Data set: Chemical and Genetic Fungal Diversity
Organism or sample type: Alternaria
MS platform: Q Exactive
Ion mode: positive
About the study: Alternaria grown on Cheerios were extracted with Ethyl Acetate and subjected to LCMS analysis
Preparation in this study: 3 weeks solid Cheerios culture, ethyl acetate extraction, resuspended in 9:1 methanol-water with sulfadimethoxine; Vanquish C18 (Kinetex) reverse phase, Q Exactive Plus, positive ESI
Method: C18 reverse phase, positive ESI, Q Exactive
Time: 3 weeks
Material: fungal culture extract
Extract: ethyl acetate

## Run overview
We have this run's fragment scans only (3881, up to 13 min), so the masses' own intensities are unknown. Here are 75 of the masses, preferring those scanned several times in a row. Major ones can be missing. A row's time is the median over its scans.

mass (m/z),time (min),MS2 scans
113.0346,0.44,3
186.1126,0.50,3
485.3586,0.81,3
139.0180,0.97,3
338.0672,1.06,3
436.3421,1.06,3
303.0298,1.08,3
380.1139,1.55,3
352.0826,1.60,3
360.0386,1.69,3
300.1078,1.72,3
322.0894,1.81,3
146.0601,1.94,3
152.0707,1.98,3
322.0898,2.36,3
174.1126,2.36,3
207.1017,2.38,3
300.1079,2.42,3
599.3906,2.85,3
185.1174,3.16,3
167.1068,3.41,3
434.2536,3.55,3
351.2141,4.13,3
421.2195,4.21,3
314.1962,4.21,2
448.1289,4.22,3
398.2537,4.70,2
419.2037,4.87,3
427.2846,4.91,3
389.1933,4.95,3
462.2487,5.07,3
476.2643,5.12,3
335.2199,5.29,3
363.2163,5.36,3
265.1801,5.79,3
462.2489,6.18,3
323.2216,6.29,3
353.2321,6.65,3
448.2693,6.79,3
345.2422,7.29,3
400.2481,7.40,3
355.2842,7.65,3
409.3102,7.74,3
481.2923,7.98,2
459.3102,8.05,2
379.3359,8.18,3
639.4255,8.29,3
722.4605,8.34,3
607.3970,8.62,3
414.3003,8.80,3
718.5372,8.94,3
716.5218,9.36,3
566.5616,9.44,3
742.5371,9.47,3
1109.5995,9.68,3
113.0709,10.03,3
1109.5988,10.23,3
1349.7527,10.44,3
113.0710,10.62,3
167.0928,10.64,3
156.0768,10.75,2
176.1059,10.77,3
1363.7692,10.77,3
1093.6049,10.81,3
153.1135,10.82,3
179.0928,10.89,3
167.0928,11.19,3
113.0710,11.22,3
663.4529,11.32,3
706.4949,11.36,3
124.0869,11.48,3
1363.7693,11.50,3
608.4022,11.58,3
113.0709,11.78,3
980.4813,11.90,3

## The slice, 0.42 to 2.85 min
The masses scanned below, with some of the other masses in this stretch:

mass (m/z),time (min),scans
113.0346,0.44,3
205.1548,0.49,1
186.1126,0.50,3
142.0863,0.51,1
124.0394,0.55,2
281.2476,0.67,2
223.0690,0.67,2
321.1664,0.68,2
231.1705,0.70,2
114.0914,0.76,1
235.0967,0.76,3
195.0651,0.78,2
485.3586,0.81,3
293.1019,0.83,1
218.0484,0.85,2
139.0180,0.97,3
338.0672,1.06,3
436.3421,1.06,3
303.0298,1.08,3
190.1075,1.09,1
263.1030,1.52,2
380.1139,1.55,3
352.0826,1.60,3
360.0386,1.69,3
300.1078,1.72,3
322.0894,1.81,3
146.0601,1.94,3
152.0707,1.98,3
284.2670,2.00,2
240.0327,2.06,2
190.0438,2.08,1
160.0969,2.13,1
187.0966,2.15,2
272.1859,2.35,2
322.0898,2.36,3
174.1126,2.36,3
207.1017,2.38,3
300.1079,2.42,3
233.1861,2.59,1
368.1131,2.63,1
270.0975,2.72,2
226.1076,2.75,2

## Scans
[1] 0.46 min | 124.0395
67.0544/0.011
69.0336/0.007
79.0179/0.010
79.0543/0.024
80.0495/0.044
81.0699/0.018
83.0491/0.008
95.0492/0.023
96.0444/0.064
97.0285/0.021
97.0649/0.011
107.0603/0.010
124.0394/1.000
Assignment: Ion C6H6NO2+, likely [M+H]+ of C6H5NO2; structure open. Class: Pyridines and derivatives.
Chance of each structure for C6H5NO2 [M+H]+: 0.36 nicotinic acid, O=C(O)c1cccnc1; 0.07 Isonicotinic acid, O=C(O)c1ccncc1; 0.57 not listed
Peak formulas, by exact mass: m/z 124.0394 precursor; m/z 97.0285 C5H5O2+ (loss of HCN); m/z 96.0444 C5H6NO+ (loss of CO); m/z 80.0495 C5H6N+ (loss of CO2); m/z 79.0179 C5H3O+ (loss of CH3NO); m/z 69.0336 C4H5O+ (loss of C2HNO)

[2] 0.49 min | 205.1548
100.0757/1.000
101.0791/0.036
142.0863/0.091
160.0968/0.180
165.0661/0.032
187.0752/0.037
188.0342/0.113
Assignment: Composition C9H21N2O3+; not identified further.
Peak formulas, by exact mass: m/z 160.0968 C7H14NO3+ (loss of C2H7N); m/z 142.0863 C7H12NO2+; m/z 100.0757 C5H10NO+

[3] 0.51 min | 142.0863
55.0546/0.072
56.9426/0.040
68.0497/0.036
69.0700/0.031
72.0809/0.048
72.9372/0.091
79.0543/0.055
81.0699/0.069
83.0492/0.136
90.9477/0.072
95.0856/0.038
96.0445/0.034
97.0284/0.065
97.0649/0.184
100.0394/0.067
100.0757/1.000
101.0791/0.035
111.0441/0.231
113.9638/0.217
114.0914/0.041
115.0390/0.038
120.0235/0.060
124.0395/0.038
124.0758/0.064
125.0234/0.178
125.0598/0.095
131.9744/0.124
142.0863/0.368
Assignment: Composition C7H12NO2+; not identified further.
Peak formulas, by exact mass: m/z 142.0863 precursor; m/z 125.0598 C7H9O2+ (loss of NH3); m/z 124.0758 C7H10NO+ (loss of H2O); m/z 114.0914 C6H12NO+ (loss of CO); m/z 111.0441 C6H7O2+ (loss of CH5N); m/z 100.0757 C5H10NO+ (loss of C2H2O); m/z 100.0394 C4H6NO2+ (loss of C3H6); m/z 97.0649 C6H9O+ (loss of CH3NO); m/z 97.0284 C5H5O2+ (loss of C2H7N); m/z 83.0492 C5H7O+ (loss of C2H5NO); m/z 81.0699 C6H9+ (loss of CH3NO2); m/z 79.0543 C6H7+ (loss of CH5NO2); m/z 72.0809 C4H10N+ (loss of C3H2O2); m/z 55.0546 C4H7+ (loss of C3H5NO2)

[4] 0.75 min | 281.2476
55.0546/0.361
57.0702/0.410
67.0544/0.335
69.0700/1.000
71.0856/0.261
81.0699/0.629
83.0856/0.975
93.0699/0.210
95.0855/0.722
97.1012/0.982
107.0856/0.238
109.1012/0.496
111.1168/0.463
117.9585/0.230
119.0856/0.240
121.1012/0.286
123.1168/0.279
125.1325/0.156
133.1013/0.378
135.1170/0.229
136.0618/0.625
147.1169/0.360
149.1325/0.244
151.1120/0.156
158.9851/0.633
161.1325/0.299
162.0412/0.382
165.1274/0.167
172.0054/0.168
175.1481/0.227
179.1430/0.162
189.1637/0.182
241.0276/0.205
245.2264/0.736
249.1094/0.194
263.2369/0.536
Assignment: Composition C18H33O2+; not identified further. Class: Fatty Acyls.
Peak formulas, by exact mass: m/z 263.2369 C18H31O+ (loss of H2O); m/z 245.2264 C18H29+ (loss of 2 H2O); m/z 179.1430 C12H19O+; m/z 165.1274 C11H17O+; m/z 151.1120 C10H15O+; m/z 149.1325 C11H17+; m/z 147.1169 C11H15+; m/z 135.1170 C10H15+; m/z 125.1325 C9H17+; m/z 123.1168 C9H15+; m/z 119.0856 C9H11+; m/z 111.1168 C8H15+; m/z 109.1012 C8H13+; m/z 107.0856 C8H11+; m/z 97.1012 C7H13+; m/z 95.0855 C7H11+; m/z 93.0699 C7H9+; m/z 83.0856 C6H11+; m/z 81.0699 C6H9+; m/z 71.0856 C5H11+; m/z 69.0700 C5H9+; m/z 67.0544 C5H7+; m/z 57.0702 C4H9+; m/z 55.0546 C4H7+

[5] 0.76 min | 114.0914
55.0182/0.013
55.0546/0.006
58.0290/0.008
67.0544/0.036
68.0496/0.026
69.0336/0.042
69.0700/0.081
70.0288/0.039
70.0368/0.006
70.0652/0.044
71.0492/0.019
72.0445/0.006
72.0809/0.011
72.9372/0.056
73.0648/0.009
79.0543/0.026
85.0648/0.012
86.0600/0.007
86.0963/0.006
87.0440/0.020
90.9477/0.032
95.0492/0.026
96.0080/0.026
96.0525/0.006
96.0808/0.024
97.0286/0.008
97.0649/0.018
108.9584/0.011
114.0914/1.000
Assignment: Composition C6H12NO+; not identified further.
Chance of each structure: 0.19 Caprolactam, OC1=NCCCCC1 as [M+H]+; 0.15 Aminocaproic acid, NCCCCCC(=O)O as [M+H-H2O]+; 0.66 not listed
Peak formulas, by exact mass: m/z 114.0914 precursor; m/z 97.0649 C6H9O+ (loss of NH3); m/z 96.0808 C6H10N+ (loss of H2O); m/z 86.0963 C5H12N+ (loss of CO); m/z 86.0600 C4H8NO+ (loss of C2H4); m/z 85.0648 C5H9O+ (loss of CH3N); m/z 79.0543 C6H7+ (loss of H2O + NH3); m/z 73.0648 C4H9O+ (loss of C2H3N); m/z 72.0809 C4H10N+ (loss of C2H2O); m/z 72.0445 C3H6NO+ (loss of C3H6); m/z 71.0492 C4H7O+ (loss of C2H5N); m/z 70.0652 C4H8N+ (loss of C2H4O); m/z 70.0288 C3H4NO+ (loss of C3H8); m/z 69.0700 C5H9+ (loss of CH3NO); m/z 69.0336 C4H5O+ (loss of C2H7N); m/z 68.0496 C4H6N+ (loss of C2H6O); m/z 67.0544 C5H7+ (loss of CH5NO); m/z 58.0290 C2H4NO+ (loss of C4H8); m/z 55.0546 C4H7+ (loss of C2H5NO); m/z 55.0182 C3H3O+ (loss of C3H9N)

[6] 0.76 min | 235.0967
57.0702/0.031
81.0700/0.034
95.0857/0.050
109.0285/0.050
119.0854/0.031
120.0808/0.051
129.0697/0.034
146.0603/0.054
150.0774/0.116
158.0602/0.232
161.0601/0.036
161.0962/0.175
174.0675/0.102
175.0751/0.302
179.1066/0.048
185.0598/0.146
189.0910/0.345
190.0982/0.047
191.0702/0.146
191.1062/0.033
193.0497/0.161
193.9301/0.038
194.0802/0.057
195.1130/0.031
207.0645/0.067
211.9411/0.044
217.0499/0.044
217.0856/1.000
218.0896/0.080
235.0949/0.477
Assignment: Ion C13H15O4+, likely [M+H]+ of C13H14O4; structure open.
Peak formulas, by exact mass: m/z 235.0949 precursor; m/z 217.0856 C13H13O3+ (loss of H2O); m/z 207.0645 C11H11O4+ (loss of C2H4); m/z 193.0497 C10H9O4+ (loss of C3H6); m/z 191.0702 C11H11O3+ (loss of C2H4O); m/z 189.0910 C12H13O2+ (loss of CH2O2); m/z 185.0598 C12H9O2+; m/z 179.1066 C11H15O2+ (loss of C2O2); m/z 175.0751 C11H11O2+ (loss of C2H4O2); m/z 174.0675 C11H10O2+•; m/z 161.0962 C11H13O+ (loss of C2H2O3); m/z 109.0285 C6H5O2+; m/z 95.0857 C7H11+

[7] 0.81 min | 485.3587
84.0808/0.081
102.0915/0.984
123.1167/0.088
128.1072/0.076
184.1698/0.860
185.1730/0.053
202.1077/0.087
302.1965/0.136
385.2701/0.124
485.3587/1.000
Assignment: Ion C26H49N2O6+, likely [M+H]+ of C26H48N2O6; structure open.
Chance of each structure for C26H48N2O6 [M+H]+: 0.49 CC1(C)CC(OC(=O)CCC(=O)OC2CC(C)(C)N(CCO)C(C)(C)C2)CC(C)(C)N1CCO; 0.05 CCON1C(C)(C)CC(OC(=O)CCC(=O)OC2CC(C)(C)N(OCC)C(C)(C)C2)CC1(C)C; 0.46 not listed
Peak formulas, by exact mass: m/z 485.3587 precursor; m/z 385.2701 C20H37N2O5+; m/z 302.1965 C15H28NO5+; m/z 202.1077 C9H16NO4+; m/z 184.1698 C11H22NO+; m/z 128.1072 C7H14NO+; m/z 123.1167 C9H15+; m/z 102.0915 C5H12NO+; m/z 84.0808 C5H10N+

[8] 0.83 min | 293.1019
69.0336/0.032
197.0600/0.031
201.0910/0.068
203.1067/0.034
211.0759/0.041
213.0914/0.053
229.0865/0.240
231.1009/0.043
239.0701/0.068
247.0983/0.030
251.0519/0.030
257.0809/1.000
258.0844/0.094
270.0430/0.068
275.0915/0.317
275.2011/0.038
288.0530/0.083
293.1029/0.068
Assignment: Formula C15H16O6, ion [M+H]+. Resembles Altenuene (COc1cc(O)c2c(c1)C1=CC(O)C(O)CC1(C)OC2=O) but not peak for peak; possibly an isomer.
Peak formulas, by exact mass: m/z 293.1029 precursor; m/z 275.0915 C15H15O5+ (loss of H2O); m/z 257.0809 C15H13O4+ (loss of 2 H2O); m/z 239.0701 C15H11O3+ (loss of 3 H2O); m/z 231.1009 C14H15O3+ (loss of CH2O3); m/z 229.0865 C14H13O3+ (loss of CH2O2 + H2O); m/z 213.0914 C14H13O2+ (loss of CH4O4); m/z 211.0759 C14H11O2+; m/z 203.1067 C13H15O2+ (loss of C2H2O4); m/z 201.0910 C13H13O2+ (loss of C2H4O4); m/z 197.0600 C13H9O2+; m/z 69.0336 C4H5O+

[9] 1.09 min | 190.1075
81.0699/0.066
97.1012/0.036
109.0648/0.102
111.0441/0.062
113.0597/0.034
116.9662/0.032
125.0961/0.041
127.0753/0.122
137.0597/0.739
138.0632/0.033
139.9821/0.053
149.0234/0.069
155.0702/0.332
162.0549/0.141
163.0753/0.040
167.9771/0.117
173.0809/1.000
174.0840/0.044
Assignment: Ion C8H16NO4+, likely [M+NH4]+ of C8H12O4; structure open.
Peak formulas, by exact mass: m/z 173.0809 C8H13O4+ (loss of NH3); m/z 155.0702 C8H11O3+ (loss of H2O + NH3); m/z 137.0597 C8H9O2+ (loss of 2 H2O + NH3); m/z 127.0753 C7H11O2+ (loss of CH5NO2); m/z 111.0441 C6H7O2+; m/z 109.0648 C7H9O+; m/z 81.0699 C6H9+

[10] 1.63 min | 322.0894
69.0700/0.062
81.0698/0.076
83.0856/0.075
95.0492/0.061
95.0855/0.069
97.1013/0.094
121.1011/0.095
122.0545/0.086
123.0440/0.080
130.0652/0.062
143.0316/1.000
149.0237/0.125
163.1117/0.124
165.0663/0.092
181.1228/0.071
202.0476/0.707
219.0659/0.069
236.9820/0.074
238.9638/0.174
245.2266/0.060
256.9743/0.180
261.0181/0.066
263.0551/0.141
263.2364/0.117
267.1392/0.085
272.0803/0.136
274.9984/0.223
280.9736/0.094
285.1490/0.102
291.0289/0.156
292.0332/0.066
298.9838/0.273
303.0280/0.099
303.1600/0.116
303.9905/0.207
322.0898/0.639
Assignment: Ion C13H17NNaO7+, likely [M+Na]+ of C13H17NO7; structure open.
Chance of each structure for C13H17NO7 [M+Na]+: 0.11 O=CC(Nc1ccc(C(=O)O)cc1)C(O)C(O)C(O)CO (in silico); 0.04 Nc1ccc(C(=O)OC(C=O)C(O)C(O)C(O)CO)cc1; 0.03 O=C(O)c1ccccc1NC1OC(CO)C(O)C(O)C1O; 0.82 not listed
Peak formulas, by exact mass: m/z 322.0898 precursor; m/z 263.0551 C13H11O6+; m/z 219.0659 C12H11O4+; m/z 202.0476 C9H9NNaO3+; m/z 181.1228 C11H17O2+; m/z 163.1117 C11H15O+; m/z 149.0237 C8H5O3+; m/z 143.0316 C4H8NaO4+; m/z 130.0652 C9H8N+; m/z 123.0440 C7H7O2+; m/z 97.1013 C7H13+; m/z 95.0855 C7H11+; m/z 95.0492 C6H7O+; m/z 83.0856 C6H11+; m/z 81.0698 C6H9+; m/z 69.0700 C5H9+

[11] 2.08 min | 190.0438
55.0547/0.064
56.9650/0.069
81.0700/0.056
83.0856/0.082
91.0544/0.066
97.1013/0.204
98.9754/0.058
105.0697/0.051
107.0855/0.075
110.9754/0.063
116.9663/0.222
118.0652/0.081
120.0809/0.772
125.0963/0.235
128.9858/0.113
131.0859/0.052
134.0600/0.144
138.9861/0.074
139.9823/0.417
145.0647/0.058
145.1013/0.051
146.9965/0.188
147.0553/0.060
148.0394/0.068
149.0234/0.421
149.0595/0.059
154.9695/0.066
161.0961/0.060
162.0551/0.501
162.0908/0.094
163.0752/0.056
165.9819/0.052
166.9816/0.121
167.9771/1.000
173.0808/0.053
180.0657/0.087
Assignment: Likely calcium adduct ion: CaC5H14N2OS+.

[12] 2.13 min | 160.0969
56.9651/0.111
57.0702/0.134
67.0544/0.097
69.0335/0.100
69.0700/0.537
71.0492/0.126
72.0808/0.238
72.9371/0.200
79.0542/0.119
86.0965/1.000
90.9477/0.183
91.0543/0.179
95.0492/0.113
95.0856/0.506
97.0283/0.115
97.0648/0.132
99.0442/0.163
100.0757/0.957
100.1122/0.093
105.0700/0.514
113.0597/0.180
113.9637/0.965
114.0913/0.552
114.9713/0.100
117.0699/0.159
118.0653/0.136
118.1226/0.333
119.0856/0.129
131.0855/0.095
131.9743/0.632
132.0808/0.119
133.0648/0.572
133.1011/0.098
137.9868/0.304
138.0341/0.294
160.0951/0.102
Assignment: Composition C7H14NO3+; not identified further.

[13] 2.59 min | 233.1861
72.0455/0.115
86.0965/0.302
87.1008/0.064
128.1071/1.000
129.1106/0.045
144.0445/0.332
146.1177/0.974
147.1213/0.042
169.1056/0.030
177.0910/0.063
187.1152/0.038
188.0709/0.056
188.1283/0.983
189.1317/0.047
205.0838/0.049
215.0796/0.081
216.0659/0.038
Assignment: Composition C11H25N2O3+; not identified further.
Chance of each structure for C11H21NO3 [M+NH4]+: 0.18 7-(butanoylamino)heptanoic acid, CCCC(=O)NCCCCCCC(=O)O; 0.82 not listed
Peak formulas, by exact mass: m/z 188.1283 C9H18NO3+ (loss of C2H7N); m/z 146.1177 C7H16NO2+ (loss of C4H9NO); m/z 128.1071 C7H14NO+; m/z 86.0965 C5H12N+

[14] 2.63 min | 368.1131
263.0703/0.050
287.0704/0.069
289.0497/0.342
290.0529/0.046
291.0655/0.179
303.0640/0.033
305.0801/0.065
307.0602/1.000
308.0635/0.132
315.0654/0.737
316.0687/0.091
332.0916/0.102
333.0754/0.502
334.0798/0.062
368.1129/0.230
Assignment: Ion C20H18NO6+, likely [M+H]+ of C20H17NO6; structure open. Class: Naphthacenes.
Chance of each structure for C20H17NO6 [M+H]+: 0.09 CC(O)C1(N)CC(=O)c2c(O)c3c(c(O)c2C1)C(=O)c1ccccc1C3=O (in silico); 0.05 CC(=O)C1Cc2c(O)c3c(c(O)c2C(N)(O)C1)C(=O)c1ccccc1C3=O; 0.05 NCC(=O)C1Cc2c(O)c3c(c(O)c2C(O)C1)C(=O)c1ccccc1C3=O; 0.81 not listed
Peak formulas, by exact mass: m/z 368.1129 precursor; m/z 333.0754 C20H13O5+ (loss of H2O + NH3); m/z 332.0916 C20H14NO4+ (loss of 2 H2O); m/z 315.0654 C20H11O4+ (loss of 2 H2O + NH3); m/z 307.0602 C18H11O5+ (loss of C2H7NO); m/z 305.0801 C19H13O4+ (loss of CH5NO2); m/z 291.0655 C18H11O4+ (loss of C2H7NO2); m/z 287.0704 C19H11O3+; m/z 263.0703 C17H11O3+

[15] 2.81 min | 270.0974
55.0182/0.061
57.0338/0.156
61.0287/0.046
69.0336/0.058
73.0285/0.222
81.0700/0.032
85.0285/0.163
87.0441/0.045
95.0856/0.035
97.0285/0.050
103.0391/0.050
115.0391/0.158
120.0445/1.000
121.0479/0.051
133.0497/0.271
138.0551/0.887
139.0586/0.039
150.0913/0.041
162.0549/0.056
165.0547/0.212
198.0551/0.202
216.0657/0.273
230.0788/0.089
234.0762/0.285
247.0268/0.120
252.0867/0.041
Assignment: Ion C12H16NO6+, likely [M+H]+ of C12H15NO6; structure open.
Chance of each structure for C12H15NO6 [M+H]+: 0.08 O=C(O)c1ccccc1NC1OC(CO)C(O)C1O; 0.06 2-[(3,4,5-trihydroxyoxan-2-yl)amino]benzoic acid, O=C(O)c1ccccc1NC1OCC(O)C(O)C1O; 0.86 not listed
Peak formulas, by exact mass: m/z 252.0867 C12H14NO5+ (loss of H2O); m/z 234.0762 C12H12NO4+ (loss of 2 H2O); m/z 216.0657 C12H10NO3+ (loss of 3 H2O); m/z 198.0551 C12H8NO2+; m/z 165.0547 C9H9O3+; m/z 162.0549 C9H8NO2+; m/z 150.0913 C9H12NO+; m/z 138.0551 C7H8NO2+; m/z 133.0497 C5H9O4+; m/z 120.0445 C7H6NO+; m/z 115.0391 C5H7O3+; m/z 103.0391 C4H7O3+; m/z 97.0285 C5H5O2+; m/z 87.0441 C4H7O2+; m/z 85.0285 C4H5O2+; m/z 73.0285 C3H5O2+; m/z 69.0336 C4H5O+; m/z 61.0287 C2H5O2+; m/z 57.0338 C3H5O+; m/z 55.0182 C3H3O+

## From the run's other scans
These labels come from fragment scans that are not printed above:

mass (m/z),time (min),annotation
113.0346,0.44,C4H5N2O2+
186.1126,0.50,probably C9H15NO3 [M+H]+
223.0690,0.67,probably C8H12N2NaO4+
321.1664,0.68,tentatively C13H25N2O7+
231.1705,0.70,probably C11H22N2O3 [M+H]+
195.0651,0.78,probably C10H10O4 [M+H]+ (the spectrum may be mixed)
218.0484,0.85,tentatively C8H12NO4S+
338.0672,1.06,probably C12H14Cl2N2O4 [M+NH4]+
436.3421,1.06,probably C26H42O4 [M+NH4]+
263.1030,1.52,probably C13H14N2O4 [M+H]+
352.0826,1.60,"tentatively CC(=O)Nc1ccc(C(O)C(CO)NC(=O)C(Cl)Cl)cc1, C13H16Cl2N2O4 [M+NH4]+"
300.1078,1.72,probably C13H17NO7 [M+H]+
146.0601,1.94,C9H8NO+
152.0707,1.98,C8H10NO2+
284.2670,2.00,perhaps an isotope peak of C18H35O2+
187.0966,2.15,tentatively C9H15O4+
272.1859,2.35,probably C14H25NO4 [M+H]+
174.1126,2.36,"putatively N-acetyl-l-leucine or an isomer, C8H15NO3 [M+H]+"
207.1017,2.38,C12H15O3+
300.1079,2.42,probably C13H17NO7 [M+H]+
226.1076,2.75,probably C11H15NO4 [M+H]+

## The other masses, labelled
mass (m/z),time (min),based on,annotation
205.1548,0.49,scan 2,C9H21N2O3+
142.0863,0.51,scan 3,C7H12NO2+
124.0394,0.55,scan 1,probably C6H5NO2 [M+H]+
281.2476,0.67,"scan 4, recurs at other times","C18H33O2+ (perhaps background, or a peak's tail)"
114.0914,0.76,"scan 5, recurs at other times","C6H12NO+ (perhaps background, or a peak's tail)"
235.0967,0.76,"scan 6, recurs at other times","probably C13H14O4 [M+H]+ (perhaps background, or a peak's tail)"
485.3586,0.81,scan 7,probably C26H48N2O6 [M+H]+
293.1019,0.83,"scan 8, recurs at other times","tentatively Altenuene or an isomer, C15H16O6 [M+H]+ (perhaps background, or a peak's tail)"
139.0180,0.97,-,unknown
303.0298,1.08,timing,probably [M+H-H2O]+ of the molecule that gives 338.0672 (C12H14Cl2N2O4)
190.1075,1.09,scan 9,probably C8H12O4 [M+NH4]+
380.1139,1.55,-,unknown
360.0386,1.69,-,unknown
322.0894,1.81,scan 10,probably C13H17NO7 [M+Na]+
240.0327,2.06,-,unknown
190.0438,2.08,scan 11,probably a calcium adduct ion
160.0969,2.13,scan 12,probably C7H14NO3+
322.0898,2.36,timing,probably [M+Na]+ of the molecule that gives 300.1079 (C13H17NO7)
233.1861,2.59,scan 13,C11H25N2O3+
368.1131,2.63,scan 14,probably C20H17NO6 [M+H]+
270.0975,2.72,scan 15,probably C12H15NO6 [M+H]+

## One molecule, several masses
- At 1.06 min, 2 masses probably come from one molecule, C12H14Cl2N2O4: 338.0672 [M+NH4]+ and 303.0298 [M+H-H2O]+.
- At 2.42 min, 2 masses probably come from one molecule, C13H17NO7: 300.1079 [M+H]+ and 322.0898 [M+Na]+.